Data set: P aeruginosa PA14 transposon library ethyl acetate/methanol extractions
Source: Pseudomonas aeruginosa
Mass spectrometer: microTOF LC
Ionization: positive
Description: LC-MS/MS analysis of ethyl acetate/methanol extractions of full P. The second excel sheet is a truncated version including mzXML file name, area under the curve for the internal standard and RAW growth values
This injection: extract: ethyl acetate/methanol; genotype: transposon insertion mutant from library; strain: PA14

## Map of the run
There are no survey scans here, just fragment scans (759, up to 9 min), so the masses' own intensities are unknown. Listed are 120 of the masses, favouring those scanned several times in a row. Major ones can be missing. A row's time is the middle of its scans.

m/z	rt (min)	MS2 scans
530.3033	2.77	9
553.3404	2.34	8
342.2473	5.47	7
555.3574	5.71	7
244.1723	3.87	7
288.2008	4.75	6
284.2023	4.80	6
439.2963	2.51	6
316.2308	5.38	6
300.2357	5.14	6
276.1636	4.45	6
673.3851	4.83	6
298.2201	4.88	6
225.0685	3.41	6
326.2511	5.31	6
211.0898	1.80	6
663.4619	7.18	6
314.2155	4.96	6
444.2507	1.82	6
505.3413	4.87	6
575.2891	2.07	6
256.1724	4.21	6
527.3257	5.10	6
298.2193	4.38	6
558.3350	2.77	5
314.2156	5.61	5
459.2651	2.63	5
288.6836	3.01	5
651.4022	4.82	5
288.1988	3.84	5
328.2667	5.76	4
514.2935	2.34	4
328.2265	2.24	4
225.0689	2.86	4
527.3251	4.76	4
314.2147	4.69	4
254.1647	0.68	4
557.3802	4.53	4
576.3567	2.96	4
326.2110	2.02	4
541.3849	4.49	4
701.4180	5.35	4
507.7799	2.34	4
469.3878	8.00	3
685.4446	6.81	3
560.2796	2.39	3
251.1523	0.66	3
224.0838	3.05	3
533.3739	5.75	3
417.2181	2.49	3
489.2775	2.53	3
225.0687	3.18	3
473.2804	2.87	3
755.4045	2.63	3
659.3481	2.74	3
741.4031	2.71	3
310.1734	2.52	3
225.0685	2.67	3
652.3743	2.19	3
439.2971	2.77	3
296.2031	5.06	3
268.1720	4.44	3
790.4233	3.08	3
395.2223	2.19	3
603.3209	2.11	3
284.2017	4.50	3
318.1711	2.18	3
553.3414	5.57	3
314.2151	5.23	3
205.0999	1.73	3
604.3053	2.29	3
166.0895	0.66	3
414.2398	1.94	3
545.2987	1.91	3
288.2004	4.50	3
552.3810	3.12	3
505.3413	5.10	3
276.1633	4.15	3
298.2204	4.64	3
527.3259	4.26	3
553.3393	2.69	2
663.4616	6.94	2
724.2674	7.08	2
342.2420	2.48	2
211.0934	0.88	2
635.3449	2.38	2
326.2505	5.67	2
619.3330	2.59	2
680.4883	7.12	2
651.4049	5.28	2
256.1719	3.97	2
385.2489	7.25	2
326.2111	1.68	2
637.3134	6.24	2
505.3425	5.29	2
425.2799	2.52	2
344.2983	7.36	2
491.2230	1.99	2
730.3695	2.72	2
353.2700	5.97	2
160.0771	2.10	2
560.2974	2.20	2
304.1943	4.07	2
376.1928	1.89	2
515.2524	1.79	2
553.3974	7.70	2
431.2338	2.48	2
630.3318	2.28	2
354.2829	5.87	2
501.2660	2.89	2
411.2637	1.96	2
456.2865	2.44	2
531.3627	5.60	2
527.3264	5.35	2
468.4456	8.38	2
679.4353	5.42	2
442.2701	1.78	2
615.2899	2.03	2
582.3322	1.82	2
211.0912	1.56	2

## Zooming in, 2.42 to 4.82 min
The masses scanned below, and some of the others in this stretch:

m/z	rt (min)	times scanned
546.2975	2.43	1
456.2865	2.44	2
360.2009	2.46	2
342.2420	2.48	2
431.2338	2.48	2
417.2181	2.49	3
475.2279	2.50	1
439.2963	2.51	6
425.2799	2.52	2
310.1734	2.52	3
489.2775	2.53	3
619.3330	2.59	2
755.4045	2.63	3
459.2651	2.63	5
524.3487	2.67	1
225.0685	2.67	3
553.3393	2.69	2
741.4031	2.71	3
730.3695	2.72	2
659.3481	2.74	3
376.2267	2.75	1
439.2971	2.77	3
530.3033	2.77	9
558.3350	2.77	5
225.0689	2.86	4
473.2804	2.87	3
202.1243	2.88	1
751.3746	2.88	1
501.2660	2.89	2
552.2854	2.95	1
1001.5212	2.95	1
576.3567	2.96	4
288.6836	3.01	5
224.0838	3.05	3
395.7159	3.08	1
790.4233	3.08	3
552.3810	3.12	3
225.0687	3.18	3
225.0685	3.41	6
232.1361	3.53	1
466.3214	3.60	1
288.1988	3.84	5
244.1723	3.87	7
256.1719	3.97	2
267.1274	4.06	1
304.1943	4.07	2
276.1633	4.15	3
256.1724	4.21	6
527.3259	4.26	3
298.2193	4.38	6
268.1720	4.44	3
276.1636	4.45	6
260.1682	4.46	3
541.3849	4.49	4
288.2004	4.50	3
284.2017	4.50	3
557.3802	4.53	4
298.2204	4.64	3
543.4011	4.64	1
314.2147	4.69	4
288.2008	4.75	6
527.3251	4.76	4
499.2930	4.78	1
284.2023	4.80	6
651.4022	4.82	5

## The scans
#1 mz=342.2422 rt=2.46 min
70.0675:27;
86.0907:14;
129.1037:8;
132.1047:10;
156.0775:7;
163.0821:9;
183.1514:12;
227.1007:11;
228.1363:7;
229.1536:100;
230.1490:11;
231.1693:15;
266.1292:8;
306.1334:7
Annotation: [M+H]+ of C17H31N3O4; a weak lead is diprotin A, CCC(C)C(N)C(=O)N1CCCC1C(=O)NC(C(=O)O)C(C)CC or something close to it. A better scan would help confirm this. Estimated probability 0.51.
Annotated peaks:
  m/z 231.1693 C11H23N2O3+ loss of C6H9NO
  m/z 230.1490 C10H20N3O3+ loss of C7H12O
  m/z 229.1536 C11H21N2O3+ loss of C6H11NO
  m/z 227.1007 C10H15N2O4+ loss of C7H17N
  m/z 156.0775 C6H10N3O2+ loss of C11H22O2
  m/z 129.1037 C6H13N2O+
Structure candidates for C17H31N3O4 [M+H]+, most likely first:
  diprotin A, CCC(C)C(N)C(=O)N1CCCC1C(=O)NC(C(=O)O)C(C)CC (0.17)
  Leu-Pro-Ile, CCC(C)C(NC(=O)C1CCCN1C(=O)C(N)CC(C)C)C(=O)O (0.03)
  Ile-Pro-Leu, CCC(C)C(N)C(=O)N1CCCC1C(=O)NC(CC(C)C)C(=O)O (0.03)
  something else (0.77)

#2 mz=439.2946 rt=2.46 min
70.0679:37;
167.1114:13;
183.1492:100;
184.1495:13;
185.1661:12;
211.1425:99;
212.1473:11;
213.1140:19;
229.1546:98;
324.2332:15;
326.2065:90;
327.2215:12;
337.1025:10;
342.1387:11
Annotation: C22H39N4O5+; most likely C22H38N4O5 as [M+H]+. No structure assigned. Estimated probability 0.85. Class: Polypeptides. A better scan would help confirm this.
Annotated peaks:
  m/z 327.2215 C19H27N4O+
  m/z 326.2065 C16H28N3O4+ loss of C6H11NO
  m/z 229.1546 C11H21N2O3+
  m/z 185.1661 C10H21N2O+
  m/z 183.1492 C10H19N2O+
Structure candidates for C22H38N4O5 [M+H]+, most likely first:
  CCC(C)C(N)C(=O)N1CCCC1C(=O)NC(CC(C)C)C(=O)N1CCCC1C(=O)O (in silico) (0.06)
  CC(C)CC(N)C(=O)N1CCCC1C(=O)NC(CC(C)C)C(=O)N1CCCC1C(=O)O (in silico) (0.05)
  CCC(C)C(NC(=O)C1CCCN1C(=O)C(N)CC(C)C)C(=O)N1CCCC1C(=O)O (in silico) (0.03)
  something else (0.86)

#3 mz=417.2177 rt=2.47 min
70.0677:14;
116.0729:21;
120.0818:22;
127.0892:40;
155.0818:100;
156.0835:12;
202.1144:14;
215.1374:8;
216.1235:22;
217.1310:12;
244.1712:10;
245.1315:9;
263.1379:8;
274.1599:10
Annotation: C21H29N4O5+; most likely C21H28N4O5 as [M+H]+. No structure assigned. Estimated probability 0.86. Class: Polypeptides. A better scan would help confirm this.
Annotated peaks:
  m/z 274.1599 C20H20N+
  m/z 245.1315 C19H17+
  m/z 244.1712 C16H22NO+ loss of C5H7N3O4
  m/z 216.1235 C10H18NO4+
  m/z 215.1374 C10H19N2O3+
  m/z 155.0818 C7H11N2O2+
  m/z 120.0818 C8H10N+
Structure candidates for C21H28N4O5 [M+H]+, most likely first:
  NCC(=O)N1CCCC1C(=O)NC(Cc1ccccc1)C(=O)N1CCCC1C(=O)O (in silico) (0.12)
  something else (0.88)

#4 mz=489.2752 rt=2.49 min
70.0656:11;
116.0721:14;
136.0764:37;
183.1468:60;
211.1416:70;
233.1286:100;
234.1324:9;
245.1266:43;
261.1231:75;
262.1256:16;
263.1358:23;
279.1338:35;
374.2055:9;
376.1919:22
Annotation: [M+H]+ of C25H36N4O6; a weak lead is CC(C)CC(N)C(=O)N1CCCC1C(=O)NC(Cc1ccc(O)cc1)C(=O)N1CCCC1C(=O)O or something close to it. Estimated probability 0.52. Class: Polypeptides. A better scan would help confirm this.
Annotated peaks:
  m/z 376.1919 C24H26NO3+
  m/z 374.2055 C20H28N3O4+ loss of C5H9NO2
  m/z 279.1338 C14H19N2O4+
  m/z 263.1358 C9H19N4O5+
  m/z 261.1231 C14H17N2O3+
  m/z 233.1286 C13H17N2O2+
  m/z 136.0764 C8H10NO+
  m/z 116.0721 C5H10NO2+
  m/z 70.0656 C4H8N+
Structure candidates for C25H36N4O6 [M+H]+, most likely first:
  CC(C)CC(N)C(=O)N1CCCC1C(=O)NC(Cc1ccc(O)cc1)C(=O)N1CCCC1C(=O)O (0.27)
  CCC(C)C(N)C(=O)N1CCCC1C(=O)NC(Cc1ccc(O)cc1)C(=O)N1CCCC1C(=O)O (in silico) (0.04)
  something else (0.69)

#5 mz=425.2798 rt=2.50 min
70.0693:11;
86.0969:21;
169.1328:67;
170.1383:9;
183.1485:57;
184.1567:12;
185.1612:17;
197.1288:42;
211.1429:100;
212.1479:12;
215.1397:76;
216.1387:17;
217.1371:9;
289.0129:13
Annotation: C21H37N4O5+; most likely C21H36N4O5 as [M+H]+. No structure assigned. A better scan would help confirm this. Estimated probability 0.86.
Annotated peaks:
  m/z 216.1387 C14H18NO+
  m/z 215.1397 C10H19N2O3+
  m/z 211.1429 C11H19N2O2+
  m/z 197.1288 C10H17N2O2+
  m/z 183.1485 C10H19N2O+
  m/z 169.1328 C9H17N2O+
  m/z 86.0969 C5H12N+
Structure candidates for C21H36N4O5 [M+H]+, most likely first:
  CC(C)CC(N)C(=O)N1CCCC1C(=O)NC(C(=O)N1CCCC1C(=O)O)C(C)C (in silico) (0.12)
  CCC(C)C(N)C(=O)N1CCCC1C(=O)NC(C(=O)N1CCCC1C(=O)O)C(C)C (in silico) (0.04)
  something else (0.84)

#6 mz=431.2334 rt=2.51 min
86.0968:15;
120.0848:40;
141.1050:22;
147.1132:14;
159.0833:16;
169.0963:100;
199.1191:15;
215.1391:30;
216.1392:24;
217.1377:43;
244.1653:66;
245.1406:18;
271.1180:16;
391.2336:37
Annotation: C22H31N4O5+; most likely C22H30N4O5 as [M+H]+. No structure assigned. A better scan would help confirm this. Estimated probability 0.71.
Annotated peaks:
  m/z 271.1180 C14H15N4O2+ loss of C8H16O3
  m/z 244.1653 C11H22N3O3+ loss of C11H9NO2
  m/z 216.1392 C14H18NO+
  m/z 215.1391 C10H19N2O3+
  m/z 199.1191 C8H15N4O2+
  m/z 169.0963 C8H13N2O2+
  m/z 147.1132 C6H15N2O2+
  m/z 86.0968 C5H12N+
Structure candidates for C22H30N4O5 [M+H]+, most likely first:
  CC(N)C(=O)N1CCCC1C(=O)NC(Cc1ccccc1)C(=O)N1CCCC1C(=O)O (in silico) (0.14)
  something else (0.86)

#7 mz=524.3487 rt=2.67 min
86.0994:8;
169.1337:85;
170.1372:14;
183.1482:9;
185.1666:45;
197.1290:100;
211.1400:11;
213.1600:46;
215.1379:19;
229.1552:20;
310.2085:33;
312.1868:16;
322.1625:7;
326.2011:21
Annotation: C26H46N5O6+; most likely C26H45N5O6 as [M+H]+. No structure assigned. A better scan would help confirm this. Estimated probability 0.75.
Annotated peaks:
  m/z 326.2011 C11H28N5O6+ loss of C15H18
  m/z 322.1625 C17H24NO5+
  m/z 312.1868 C10H26N5O6+
  m/z 310.2085 C11H28N5O5+
  m/z 229.1552 C11H21N2O3+
  m/z 215.1379 C10H19N2O3+
  m/z 213.1600 C11H21N2O2+
  m/z 211.1400 C6H19N4O4+
  m/z 197.1290 C10H17N2O2+
  m/z 185.1666 C10H21N2O+
  m/z 183.1482 C10H19N2O+
  m/z 169.1337 C9H17N2O+
Structure candidates for C26H45N5O6 [M+H]+, most likely first:
  CC(C)CC(NC(=O)C(N)C(C)C)C(=O)N1CCCC1C(=O)NC(C(=O)N1CCCC1C(=O)O)C(C)C (0.43)
  something else (0.57)

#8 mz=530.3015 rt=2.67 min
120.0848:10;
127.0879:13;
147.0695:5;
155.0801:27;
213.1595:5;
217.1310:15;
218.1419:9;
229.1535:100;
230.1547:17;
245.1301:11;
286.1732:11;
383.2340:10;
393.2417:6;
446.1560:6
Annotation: [M+H]+ of C27H39N5O6; a weak lead is CCC(C)C(NC(=O)C1CCCN1C(=O)CNC(=O)C1CCCN1C(=O)C(N)Cc1ccccc1)C(=O)O or something close to it. Estimated probability 0.52. Class: Polypeptides.
Annotated peaks:
  m/z 383.2340 C23H31N2O3+ loss of C4H9N3O3
  m/z 229.1535 C11H21N2O3+
  m/z 213.1595 C11H21N2O2+
  m/z 127.0879 C6H11N2O+
Structure candidates for C27H39N5O6 [M+H]+, most likely first:
  CCC(C)C(NC(=O)C1CCCN1C(=O)CNC(=O)C1CCCN1C(=O)C(N)Cc1ccccc1)C(=O)O (0.36)
  CC(C)CC(NC(=O)C1CCCN1C(=O)CNC(=O)C1CCCN1C(=O)C(N)Cc1ccccc1)C(=O)O (in silico) (0.08)
  CCC(C)C(NC(=O)C1CCCN1C(=O)C(Cc1ccccc1)NC(=O)C1CCCN1C(=O)CN)C(=O)O (0.04)
  something else (0.52)

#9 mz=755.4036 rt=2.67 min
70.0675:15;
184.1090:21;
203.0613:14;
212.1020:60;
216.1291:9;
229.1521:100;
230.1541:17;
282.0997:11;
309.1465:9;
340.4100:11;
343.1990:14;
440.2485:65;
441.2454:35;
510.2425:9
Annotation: C33H55N8O12+; most likely C33H54N8O12 as [M+H]+. No structure assigned. A better scan would help confirm this. Estimated probability 0.82.
Annotated peaks:
  m/z 212.1020 C9H14N3O3+
  m/z 184.1090 C8H14N3O2+

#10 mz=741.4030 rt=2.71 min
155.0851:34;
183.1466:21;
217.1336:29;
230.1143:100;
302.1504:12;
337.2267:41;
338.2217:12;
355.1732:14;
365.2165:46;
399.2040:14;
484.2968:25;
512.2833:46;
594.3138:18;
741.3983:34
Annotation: [M+H]+ of C36H52N8O9; a weak lead is CCC(C)C(NC(=O)C1CCCN1C(=O)CNC(=O)C1CCCN1C(=O)C(N)Cc1ccccc1)C(=O)N1CCCC1C(=O)NC(CC(N)=O)C(=O)O or something close to it. Estimated probability 0.59.
Annotated peaks:
  m/z 741.3983 precursor
  m/z 217.1336 C13H17N2O+
  m/z 155.0851 C12H11+

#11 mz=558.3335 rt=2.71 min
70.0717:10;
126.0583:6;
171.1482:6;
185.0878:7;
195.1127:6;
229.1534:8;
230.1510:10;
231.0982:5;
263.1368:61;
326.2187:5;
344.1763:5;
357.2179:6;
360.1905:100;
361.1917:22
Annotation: [M+H]+ of C29H43N5O6; probably CC(C)C(N)C(=O)NC(C(=O)N1CCCC1C(=O)N1CCCC1C(=O)NC(Cc1ccccc1)C(=O)O)C(C)C or a near isomer. Estimated probability 0.74. Class: Polypeptides. A better scan would help confirm this.
Annotated peaks:
  m/z 326.2187 C15H28N5O3+
  m/z 231.0982 C9H15N2O5+
  m/z 230.1510 C10H20N3O3+
  m/z 229.1534 C11H21N2O3+
  m/z 195.1127 C10H15N2O2+
  m/z 171.1482 C9H19N2O+

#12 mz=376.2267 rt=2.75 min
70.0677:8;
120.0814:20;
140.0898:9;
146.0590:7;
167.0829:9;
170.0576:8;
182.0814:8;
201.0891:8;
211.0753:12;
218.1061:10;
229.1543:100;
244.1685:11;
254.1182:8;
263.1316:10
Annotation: C20H30N3O4+; most likely C20H29N3O4 as [M+H]+. No structure assigned. A better scan would help confirm this. Estimated probability 0.74.
Annotated peaks:
  m/z 244.1685 C16H22NO+ loss of C4H8N2O3
  m/z 229.1543 C11H21N2O3+ loss of C9H9NO
  m/z 182.0814 C9H12NO3+ loss of C11H18N2O
  m/z 167.0829 C8H11N2O2+
  m/z 146.0590 C9H8NO+
  m/z 120.0814 C8H10N+
Structure candidates for C20H29N3O4 [M+H]+, most likely first:
  Phe-Pro-Ile, CCC(C)C(NC(=O)C1CCCN1C(=O)C(N)Cc1ccccc1)C(=O)O (0.28)
  CC(C)C(NC(=O)C1CCN(C(=O)C(N)Cc2ccccc2)CC1)C(=O)O (0.07)
  something else (0.65)

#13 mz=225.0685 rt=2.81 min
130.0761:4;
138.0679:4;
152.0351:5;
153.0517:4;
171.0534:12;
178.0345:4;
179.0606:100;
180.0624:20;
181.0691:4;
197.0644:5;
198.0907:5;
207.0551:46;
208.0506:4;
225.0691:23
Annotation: C13H8N2O2, seen as [M+H]+; assigned to phenazine-1-carboxylic acid, O=C(O)c1cccc2nc3ccccc3nc12. Estimated probability 0.90. Class: Diazanaphthalenes. A better scan would help confirm this.
Annotated peaks:
  m/z 207.0551 C13H7N2O+ loss of H2O
  m/z 179.0606 C12H7N2+ loss of CH2O2
  m/z 171.0534 C10H7N2O+ loss of C3H2O
Structure candidates for C13H8N2O2 [M+H]+, most likely first:
  phenazine-1-carboxylic acid, O=C(O)c1cccc2nc3ccccc3nc12 (0.90)
  something else (0.10)

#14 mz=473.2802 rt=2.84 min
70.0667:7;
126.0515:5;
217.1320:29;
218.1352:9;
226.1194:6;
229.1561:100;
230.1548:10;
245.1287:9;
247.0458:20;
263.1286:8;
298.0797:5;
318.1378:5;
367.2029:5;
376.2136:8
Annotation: C25H37N4O5+; most likely C25H36N4O5 as [M+H]+. No structure assigned. Estimated probability 0.93. Class: Polypeptides. A better scan would help confirm this.
Annotated peaks:
  m/z 376.2136 C21H30NO5+ loss of C4H7N3
  m/z 367.2029 C22H27N2O3+ loss of C3H10N2O2
  m/z 263.1286 C15H19O4+
  m/z 247.0458 C10H7N4O4+
  m/z 245.1287 C14H17N2O2+
  m/z 230.1548 C15H20NO+
  m/z 226.1194 C10H16N3O3+
  m/z 70.0667 C4H8N+
Structure candidates for C25H36N4O5 [M+H]+, most likely first:
  CCC(C)C(NC(=O)C1CCCN1C(=O)C(Cc1ccccc1)NC(=O)C1CCCN1)C(=O)O (in silico) (0.17)
  CC(C)CC(NC(=O)C1CCCN1C(=O)C(Cc1ccccc1)NC(=O)C1CCCN1)C(=O)O (in silico) (0.03)
  something else (0.80)

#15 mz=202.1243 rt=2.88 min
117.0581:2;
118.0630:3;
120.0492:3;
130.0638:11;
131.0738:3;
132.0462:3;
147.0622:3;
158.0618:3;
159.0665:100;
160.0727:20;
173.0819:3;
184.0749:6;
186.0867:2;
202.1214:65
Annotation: Likely 2-butyl-1H-quinolin-4-one, CCCCc1cc(=O)c2ccccc2[nH]1 (C13H15NO, [M+H]+). Estimated probability 0.74. Class: Quinolines and derivatives.
Annotated peaks:
  m/z 202.1214 precursor
  m/z 130.0638 C9H8N+ loss of C4H8O
Structure candidates for C13H15NO [M+H]+, most likely first:
  2-butyl-1H-quinolin-4-one, CCCCc1cc(=O)c2ccccc2[nH]1 (0.74)
  2-(2-methylpropyl)-1H-quinolin-4-one, CC(C)Cc1cc(=O)c2ccccc2[nH]1 (0.03)
  something else (0.23)

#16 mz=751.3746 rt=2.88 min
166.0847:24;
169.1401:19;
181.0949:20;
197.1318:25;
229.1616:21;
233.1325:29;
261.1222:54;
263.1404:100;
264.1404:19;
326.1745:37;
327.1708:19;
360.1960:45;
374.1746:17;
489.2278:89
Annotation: Ion formula probably C38H51N6O10+. A better scan would help confirm this. Estimated probability 0.63.
Annotated peaks:
  m/z 264.1404 C18H18NO+
  m/z 233.1325 C18H17+
  m/z 197.1318 C15H17+
Structure candidates for C38H50N6O10 [M+H]+, most likely first:
  CC(C)C(NC(=O)C1CCCN1C(=O)C(N)Cc1ccc(O)cc1)C(=O)NC(CCC(=O)O)C(=O)N1CCCC1C(=O)NC(Cc1ccccc1)C(=O)O (0.42)
  something else (0.58)

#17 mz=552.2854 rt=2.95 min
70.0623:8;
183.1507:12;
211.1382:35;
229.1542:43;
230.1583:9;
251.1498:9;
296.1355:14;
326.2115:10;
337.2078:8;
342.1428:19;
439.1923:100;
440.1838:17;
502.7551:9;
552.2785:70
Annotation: Ion formula probably C27H39N5NaO6+. This ion alone may not settle the call. Estimated probability 0.60.
Annotated peaks:
  m/z 552.2785 precursor
  m/z 211.1382 C6H19N4O4+
  m/z 183.1507 C10H19N2O+

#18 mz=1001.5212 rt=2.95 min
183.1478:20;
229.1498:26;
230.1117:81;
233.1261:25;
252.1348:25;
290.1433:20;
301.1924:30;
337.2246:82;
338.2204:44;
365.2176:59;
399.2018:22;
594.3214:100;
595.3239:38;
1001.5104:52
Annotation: C50H69N10O12+; most likely C50H68N10O12 as [M+H]+. No structure assigned. A better scan would help confirm this. Estimated probability 0.88.
Annotated peaks:
  m/z 1001.5104 precursor
  m/z 252.1348 C12H18N3O3+
Structure candidates for C50H68N10O12 [M+H]+, most likely first:
  CCC(C)C(NC(=O)C1CCCN1C(=O)CNC(=O)C1CCCN1C(=O)C(Cc1ccccc1)NC(=O)C1CCCN1C(=O)C(N)Cc1ccc(O)cc1)C(=O)N1CCCC1C(=O)NC(CC(N)=O)C(=O)O (0.39)
  something else (0.61)

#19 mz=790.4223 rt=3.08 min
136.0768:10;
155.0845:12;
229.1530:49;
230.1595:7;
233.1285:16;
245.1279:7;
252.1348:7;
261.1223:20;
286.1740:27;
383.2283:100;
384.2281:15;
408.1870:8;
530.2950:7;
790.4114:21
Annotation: C41H56N7O9+; most likely C41H55N7O9 as [M+H]+. No structure assigned. A better scan would help confirm this. Estimated probability 0.82.
Annotated peaks:
  m/z 790.4114 precursor
  m/z 252.1348 C12H18N3O3+
  m/z 245.1279 C14H17N2O2+
  m/z 233.1285 C13H17N2O2+
  m/z 230.1595 C9H20N5O2+
  m/z 229.1530 C11H21N2O3+
  m/z 155.0845 C12H11+
  m/z 136.0768 C8H10NO+
Structure candidates for C41H55N7O9 [M+H]+, most likely first:
  CCC(C)C(NC(=O)C1CCCN1C(=O)CNC(=O)C1CCCN1C(=O)C(Cc1ccccc1)NC(=O)C1CCCN1C(=O)C(N)Cc1ccc(O)cc1)C(=O)O (0.49)
  something else (0.51)

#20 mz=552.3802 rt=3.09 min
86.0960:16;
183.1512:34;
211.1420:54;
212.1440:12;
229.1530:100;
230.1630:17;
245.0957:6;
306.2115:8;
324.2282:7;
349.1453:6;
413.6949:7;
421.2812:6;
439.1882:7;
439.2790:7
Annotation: C28H50N5O6+; most likely C28H49N5O6 as [M+H]+. No structure assigned. Estimated probability 0.76.
Annotated peaks:
  m/z 439.2790 C23H39N2O6+ loss of C5H11N3
  m/z 324.2282 C17H30N3O3+
  m/z 306.2115 C12H28N5O4+
  m/z 245.0957 C18H13O+
  m/z 229.1530 C11H21N2O3+
  m/z 183.1512 C10H19N2O+
  m/z 86.0960 C5H12N+
Structure candidates for C28H49N5O6 [M+H]+, most likely first:
  CC(C)CC(N)C(=O)N1CCCC1C(=O)NC(CC(C)C)C(=O)N1CCCC1C(=O)NC(CC(C)C)C(=O)O (0.15)
  CCC(C)C(N)C(=O)N1CCCC1C(=O)NC(C(=O)N1CCCC1C(=O)NC(C(=O)O)C(C)CC)C(C)CC (in silico) (0.03)
  something else (0.82)

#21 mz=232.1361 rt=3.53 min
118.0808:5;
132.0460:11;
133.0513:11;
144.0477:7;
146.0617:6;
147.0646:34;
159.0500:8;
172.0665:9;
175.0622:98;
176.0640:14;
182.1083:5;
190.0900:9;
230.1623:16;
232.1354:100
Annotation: Ion formula probably C14H18NO2+. A better scan would help confirm this. Estimated probability 0.73.
Annotated peaks:
  m/z 232.1354 precursor
  m/z 146.0617 C9H8NO+ loss of C5H10O
  m/z 132.0460 C8H6NO+ loss of C6H12O
Structure candidates for C14H17NO2 [M+H]+, most likely first:
  3-hydroxy-2-pentyl-1H-quinolin-4-one, CCCCCc1nc2ccccc2c(O)c1O (in silico) (0.11)
  something else (0.89)

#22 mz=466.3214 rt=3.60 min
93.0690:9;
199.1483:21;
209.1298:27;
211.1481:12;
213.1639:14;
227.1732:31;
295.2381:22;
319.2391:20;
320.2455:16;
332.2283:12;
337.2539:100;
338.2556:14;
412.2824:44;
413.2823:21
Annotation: Ion formula probably C26H44NO6+. Estimated probability 0.88. Class: Steroids and steroid derivatives.
Annotated peaks:
  m/z 412.2824 C26H38NO3+ loss of 3 H2O
  m/z 337.2539 C24H33O+
  m/z 320.2455 C16H34NO5+ loss of C10H10O
  m/z 319.2391 C24H31+
  m/z 213.1639 C16H21+
  m/z 211.1481 C16H19+
  m/z 199.1483 C15H19+
  m/z 93.0690 C7H9+

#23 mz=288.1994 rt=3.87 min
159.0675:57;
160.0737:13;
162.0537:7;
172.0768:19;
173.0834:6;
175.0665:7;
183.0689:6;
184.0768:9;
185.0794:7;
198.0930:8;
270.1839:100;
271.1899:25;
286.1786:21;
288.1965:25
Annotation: Ion formula probably C18H26NO2+. A better scan would help confirm this. Estimated probability 0.72.
Annotated peaks:
  m/z 288.1965 precursor
  m/z 270.1839 C18H24NO+ loss of H2O
  m/z 172.0768 C11H10NO+ loss of C7H16O
  m/z 162.0537 C9H8NO2+ loss of C9H18

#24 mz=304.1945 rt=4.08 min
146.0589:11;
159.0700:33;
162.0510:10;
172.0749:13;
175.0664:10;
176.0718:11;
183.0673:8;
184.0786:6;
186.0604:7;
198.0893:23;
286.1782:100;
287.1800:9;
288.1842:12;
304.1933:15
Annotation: Ion formula probably C18H26NO3+. Estimated probability 0.61.
Annotated peaks:
  m/z 304.1933 precursor
  m/z 286.1782 C18H24NO2+ loss of H2O
  m/z 176.0718 C10H10NO2+ loss of C8H16O
  m/z 172.0749 C11H10NO+ loss of C7H16O2
  m/z 146.0589 C9H8NO+ loss of C9H18O2

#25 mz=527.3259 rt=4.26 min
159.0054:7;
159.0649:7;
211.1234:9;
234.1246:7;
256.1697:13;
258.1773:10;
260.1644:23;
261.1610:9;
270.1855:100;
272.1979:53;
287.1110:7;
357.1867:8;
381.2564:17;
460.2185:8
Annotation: [M+Na]+ of C26H48O9; a weak lead is Rha-C10-C10, CCCCCCCC(CC(=O)O)OC(=O)CC(CCCCCCC)OC1OC(C)C(O)C(O)C1O or something close to it. A better scan would help confirm this. Estimated probability 0.67.
Annotated peaks:
  m/z 159.0649 C7H11O4+
Structure candidates for C26H48O9 [M+Na]+, most likely first:
  Rha-C10-C10, CCCCCCCC(CC(=O)O)OC(=O)CC(CCCCCCC)OC1OC(C)C(O)C(O)C1O (0.33)
  CC1OC(OCCCCCCCCCC(=O)OCCCCCCCCCC(=O)O)C(O)C(O)C1O (0.03)
  something else (0.64)

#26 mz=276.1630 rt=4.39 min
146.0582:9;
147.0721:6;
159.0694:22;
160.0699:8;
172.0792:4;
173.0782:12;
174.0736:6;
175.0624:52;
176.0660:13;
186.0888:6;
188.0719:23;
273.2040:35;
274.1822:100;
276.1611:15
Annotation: C16H22NO3+; most likely C16H21NO3 as [M+H]+. No structure assigned. Much of the strong signal is not assigned to this ion.

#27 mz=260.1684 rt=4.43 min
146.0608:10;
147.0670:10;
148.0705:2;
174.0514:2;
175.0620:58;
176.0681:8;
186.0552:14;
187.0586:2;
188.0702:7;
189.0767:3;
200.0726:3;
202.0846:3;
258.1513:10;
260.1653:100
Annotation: C16H22NO2+; most likely C16H21NO2 as [M+H]+. No structure assigned. Estimated probability 0.76.
Annotated peaks:
  m/z 260.1653 precursor
  m/z 202.0846 C12H12NO2+ loss of C4H10
  m/z 188.0702 C11H10NO2+ loss of C5H12
  m/z 146.0608 C9H8NO+ loss of C7H14O
Structure candidates for C16H21NO2 [M+H]+, most likely first:
  2-heptyl-3-hydroxy-4(1H)-Quinolone, CCCCCCCc1nc2ccccc2c(O)c1O (0.25)
  something else (0.75)

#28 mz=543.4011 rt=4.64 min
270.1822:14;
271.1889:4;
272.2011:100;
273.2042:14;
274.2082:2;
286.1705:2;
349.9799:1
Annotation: Ion formula probably C36H51N2O2+. Estimated probability 0.82.
Annotated peaks:
  m/z 272.2011 C18H26NO+
  m/z 270.1822 C18H24NO+

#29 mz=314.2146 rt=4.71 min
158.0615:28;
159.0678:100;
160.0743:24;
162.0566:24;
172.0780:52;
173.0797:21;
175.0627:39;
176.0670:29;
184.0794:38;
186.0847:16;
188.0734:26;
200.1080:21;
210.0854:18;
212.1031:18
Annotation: C20H28NO2+; most likely C20H27NO2 as [M+H]+. No structure assigned. Estimated probability 0.74.
Annotated peaks:
  m/z 200.1080 C13H14NO+ loss of C7H14O
  m/z 162.0566 C9H8NO2+ loss of C11H20
  m/z 160.0743 C10H10NO+ loss of C10H18O
  m/z 158.0615 C10H8NO+ loss of C10H20O

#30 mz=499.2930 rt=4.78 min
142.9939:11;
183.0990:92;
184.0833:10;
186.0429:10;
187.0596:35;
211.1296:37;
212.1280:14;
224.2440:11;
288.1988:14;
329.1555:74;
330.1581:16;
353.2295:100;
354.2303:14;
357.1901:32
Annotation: [M+Na]+ of C24H44O9; a weak lead is CCCCCCCC(CC(=O)O)OC(=O)CC(CCCCC)OC1OC(C)C(O)C(O)C1O or something close to it. Estimated probability 0.52. Class: Fatty Acyls.
Annotated peaks:
  m/z 353.2295 C18H34NaO5+ loss of C6H10O4
  m/z 211.1296 C10H20NaO3+
  m/z 183.0990 C8H16NaO3+
  m/z 142.9939 C3H4NaO5+
Structure candidates for C24H44O9 [M+Na]+, most likely first:
  CCCCCCCC(CC(=O)O)OC(=O)CC(CCCCC)OC1OC(C)C(O)C(O)C1O (0.14)
  CCCCCCCC(CC(=O)OC(CCCCC)CC(=O)O)OC1OC(C)C(O)C(O)C1O (in silico) (0.05)
  something else (0.81)

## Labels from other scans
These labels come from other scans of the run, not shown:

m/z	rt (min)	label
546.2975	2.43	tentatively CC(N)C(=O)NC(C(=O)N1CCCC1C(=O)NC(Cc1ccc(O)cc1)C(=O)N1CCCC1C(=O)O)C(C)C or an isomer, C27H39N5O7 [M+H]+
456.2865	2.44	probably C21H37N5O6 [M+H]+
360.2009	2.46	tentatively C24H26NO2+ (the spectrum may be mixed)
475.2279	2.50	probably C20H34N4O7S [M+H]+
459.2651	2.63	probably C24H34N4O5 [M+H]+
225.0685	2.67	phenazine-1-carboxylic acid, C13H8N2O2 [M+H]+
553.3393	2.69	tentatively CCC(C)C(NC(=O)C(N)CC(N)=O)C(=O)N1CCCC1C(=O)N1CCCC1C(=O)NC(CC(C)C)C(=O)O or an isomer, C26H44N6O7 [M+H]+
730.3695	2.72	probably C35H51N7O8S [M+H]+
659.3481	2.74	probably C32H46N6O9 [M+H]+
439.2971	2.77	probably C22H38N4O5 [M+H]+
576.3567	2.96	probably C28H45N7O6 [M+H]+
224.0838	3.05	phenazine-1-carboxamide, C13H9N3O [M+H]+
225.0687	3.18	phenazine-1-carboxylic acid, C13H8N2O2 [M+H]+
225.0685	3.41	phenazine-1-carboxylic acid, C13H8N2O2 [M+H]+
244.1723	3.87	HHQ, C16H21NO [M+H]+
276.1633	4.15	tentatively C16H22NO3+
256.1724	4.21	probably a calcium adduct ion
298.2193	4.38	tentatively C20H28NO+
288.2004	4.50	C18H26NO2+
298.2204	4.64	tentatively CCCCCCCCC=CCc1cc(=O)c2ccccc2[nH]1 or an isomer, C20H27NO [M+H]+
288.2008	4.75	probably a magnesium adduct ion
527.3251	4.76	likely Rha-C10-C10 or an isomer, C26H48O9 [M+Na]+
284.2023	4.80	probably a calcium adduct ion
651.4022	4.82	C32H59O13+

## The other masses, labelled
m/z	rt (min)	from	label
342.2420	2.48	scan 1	tentatively diprotin A or an isomer, C17H31N3O4 [M+H]+
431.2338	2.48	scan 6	probably C22H30N4O5 [M+H]+
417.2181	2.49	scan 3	probably C21H28N4O5 [M+H]+
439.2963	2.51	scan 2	probably C22H38N4O5 [M+H]+
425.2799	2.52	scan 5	probably C21H36N4O5 [M+H]+
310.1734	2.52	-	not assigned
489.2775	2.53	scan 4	tentatively CC(C)CC(N)C(=O)N1CCCC1C(=O)NC(Cc1ccc(O)cc1)C(=O)N1CCCC1C(=O)O or an isomer, C25H36N4O6 [M+H]+
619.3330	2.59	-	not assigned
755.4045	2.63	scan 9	probably C33H54N8O12 [M+H]+
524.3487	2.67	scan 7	probably C26H45N5O6 [M+H]+
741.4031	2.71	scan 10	tentatively CCC(C)C(NC(=O)C1CCCN1C(=O)CNC(=O)C1CCCN1C(=O)C(N)Cc1ccccc1)C(=O)N1CCCC1C(=O)NC(CC(N)=O)C(=O)O or an isomer, C36H52N8O9 [M+H]+
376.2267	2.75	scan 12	probably C20H29N3O4 [M+H]+
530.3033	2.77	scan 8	tentatively CCC(C)C(NC(=O)C1CCCN1C(=O)CNC(=O)C1CCCN1C(=O)C(N)Cc1ccccc1)C(=O)O or an isomer, C27H39N5O6 [M+H]+
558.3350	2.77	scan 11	likely CC(C)C(N)C(=O)NC(C(=O)N1CCCC1C(=O)N1CCCC1C(=O)NC(Cc1ccccc1)C(=O)O)C(C)C or an isomer, C29H43N5O6 [M+H]+
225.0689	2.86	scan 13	likely phenazine-1-carboxylic acid, C13H8N2O2 [M+H]+
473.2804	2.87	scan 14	probably C25H36N4O5 [M+H]+
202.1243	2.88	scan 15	likely 2-butyl-1H-quinolin-4-one, C13H15NO [M+H]+
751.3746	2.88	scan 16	tentatively C38H51N6O10+
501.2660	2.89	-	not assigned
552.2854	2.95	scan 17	tentatively C27H39N5NaO6+
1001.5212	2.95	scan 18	probably C50H68N10O12 [M+H]+
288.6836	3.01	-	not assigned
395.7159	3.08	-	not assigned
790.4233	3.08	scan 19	probably C41H55N7O9 [M+H]+
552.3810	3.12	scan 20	probably C28H49N5O6 [M+H]+
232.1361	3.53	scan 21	tentatively C14H18NO2+
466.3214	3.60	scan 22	tentatively C26H44NO6+
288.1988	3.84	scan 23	tentatively C18H26NO2+
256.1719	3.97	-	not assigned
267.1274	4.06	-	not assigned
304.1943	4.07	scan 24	tentatively C18H26NO3+
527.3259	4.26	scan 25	tentatively Rha-C10-C10 or an isomer, C26H48O9 [M+Na]+
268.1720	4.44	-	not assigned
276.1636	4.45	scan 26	probably C16H21NO3 [M+H]+ (the spectrum may be mixed)
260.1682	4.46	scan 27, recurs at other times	probably C16H21NO2 [M+H]+ (perhaps background, or a peak's tail)
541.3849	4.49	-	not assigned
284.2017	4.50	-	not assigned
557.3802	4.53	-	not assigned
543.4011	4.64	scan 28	tentatively C36H51N2O2+
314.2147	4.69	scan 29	probably C20H27NO2 [M+H]+
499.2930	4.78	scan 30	tentatively CCCCCCCC(CC(=O)O)OC(=O)CC(CCCCC)OC1OC(C)C(O)C(O)C1O or an isomer, C24H44O9 [M+Na]+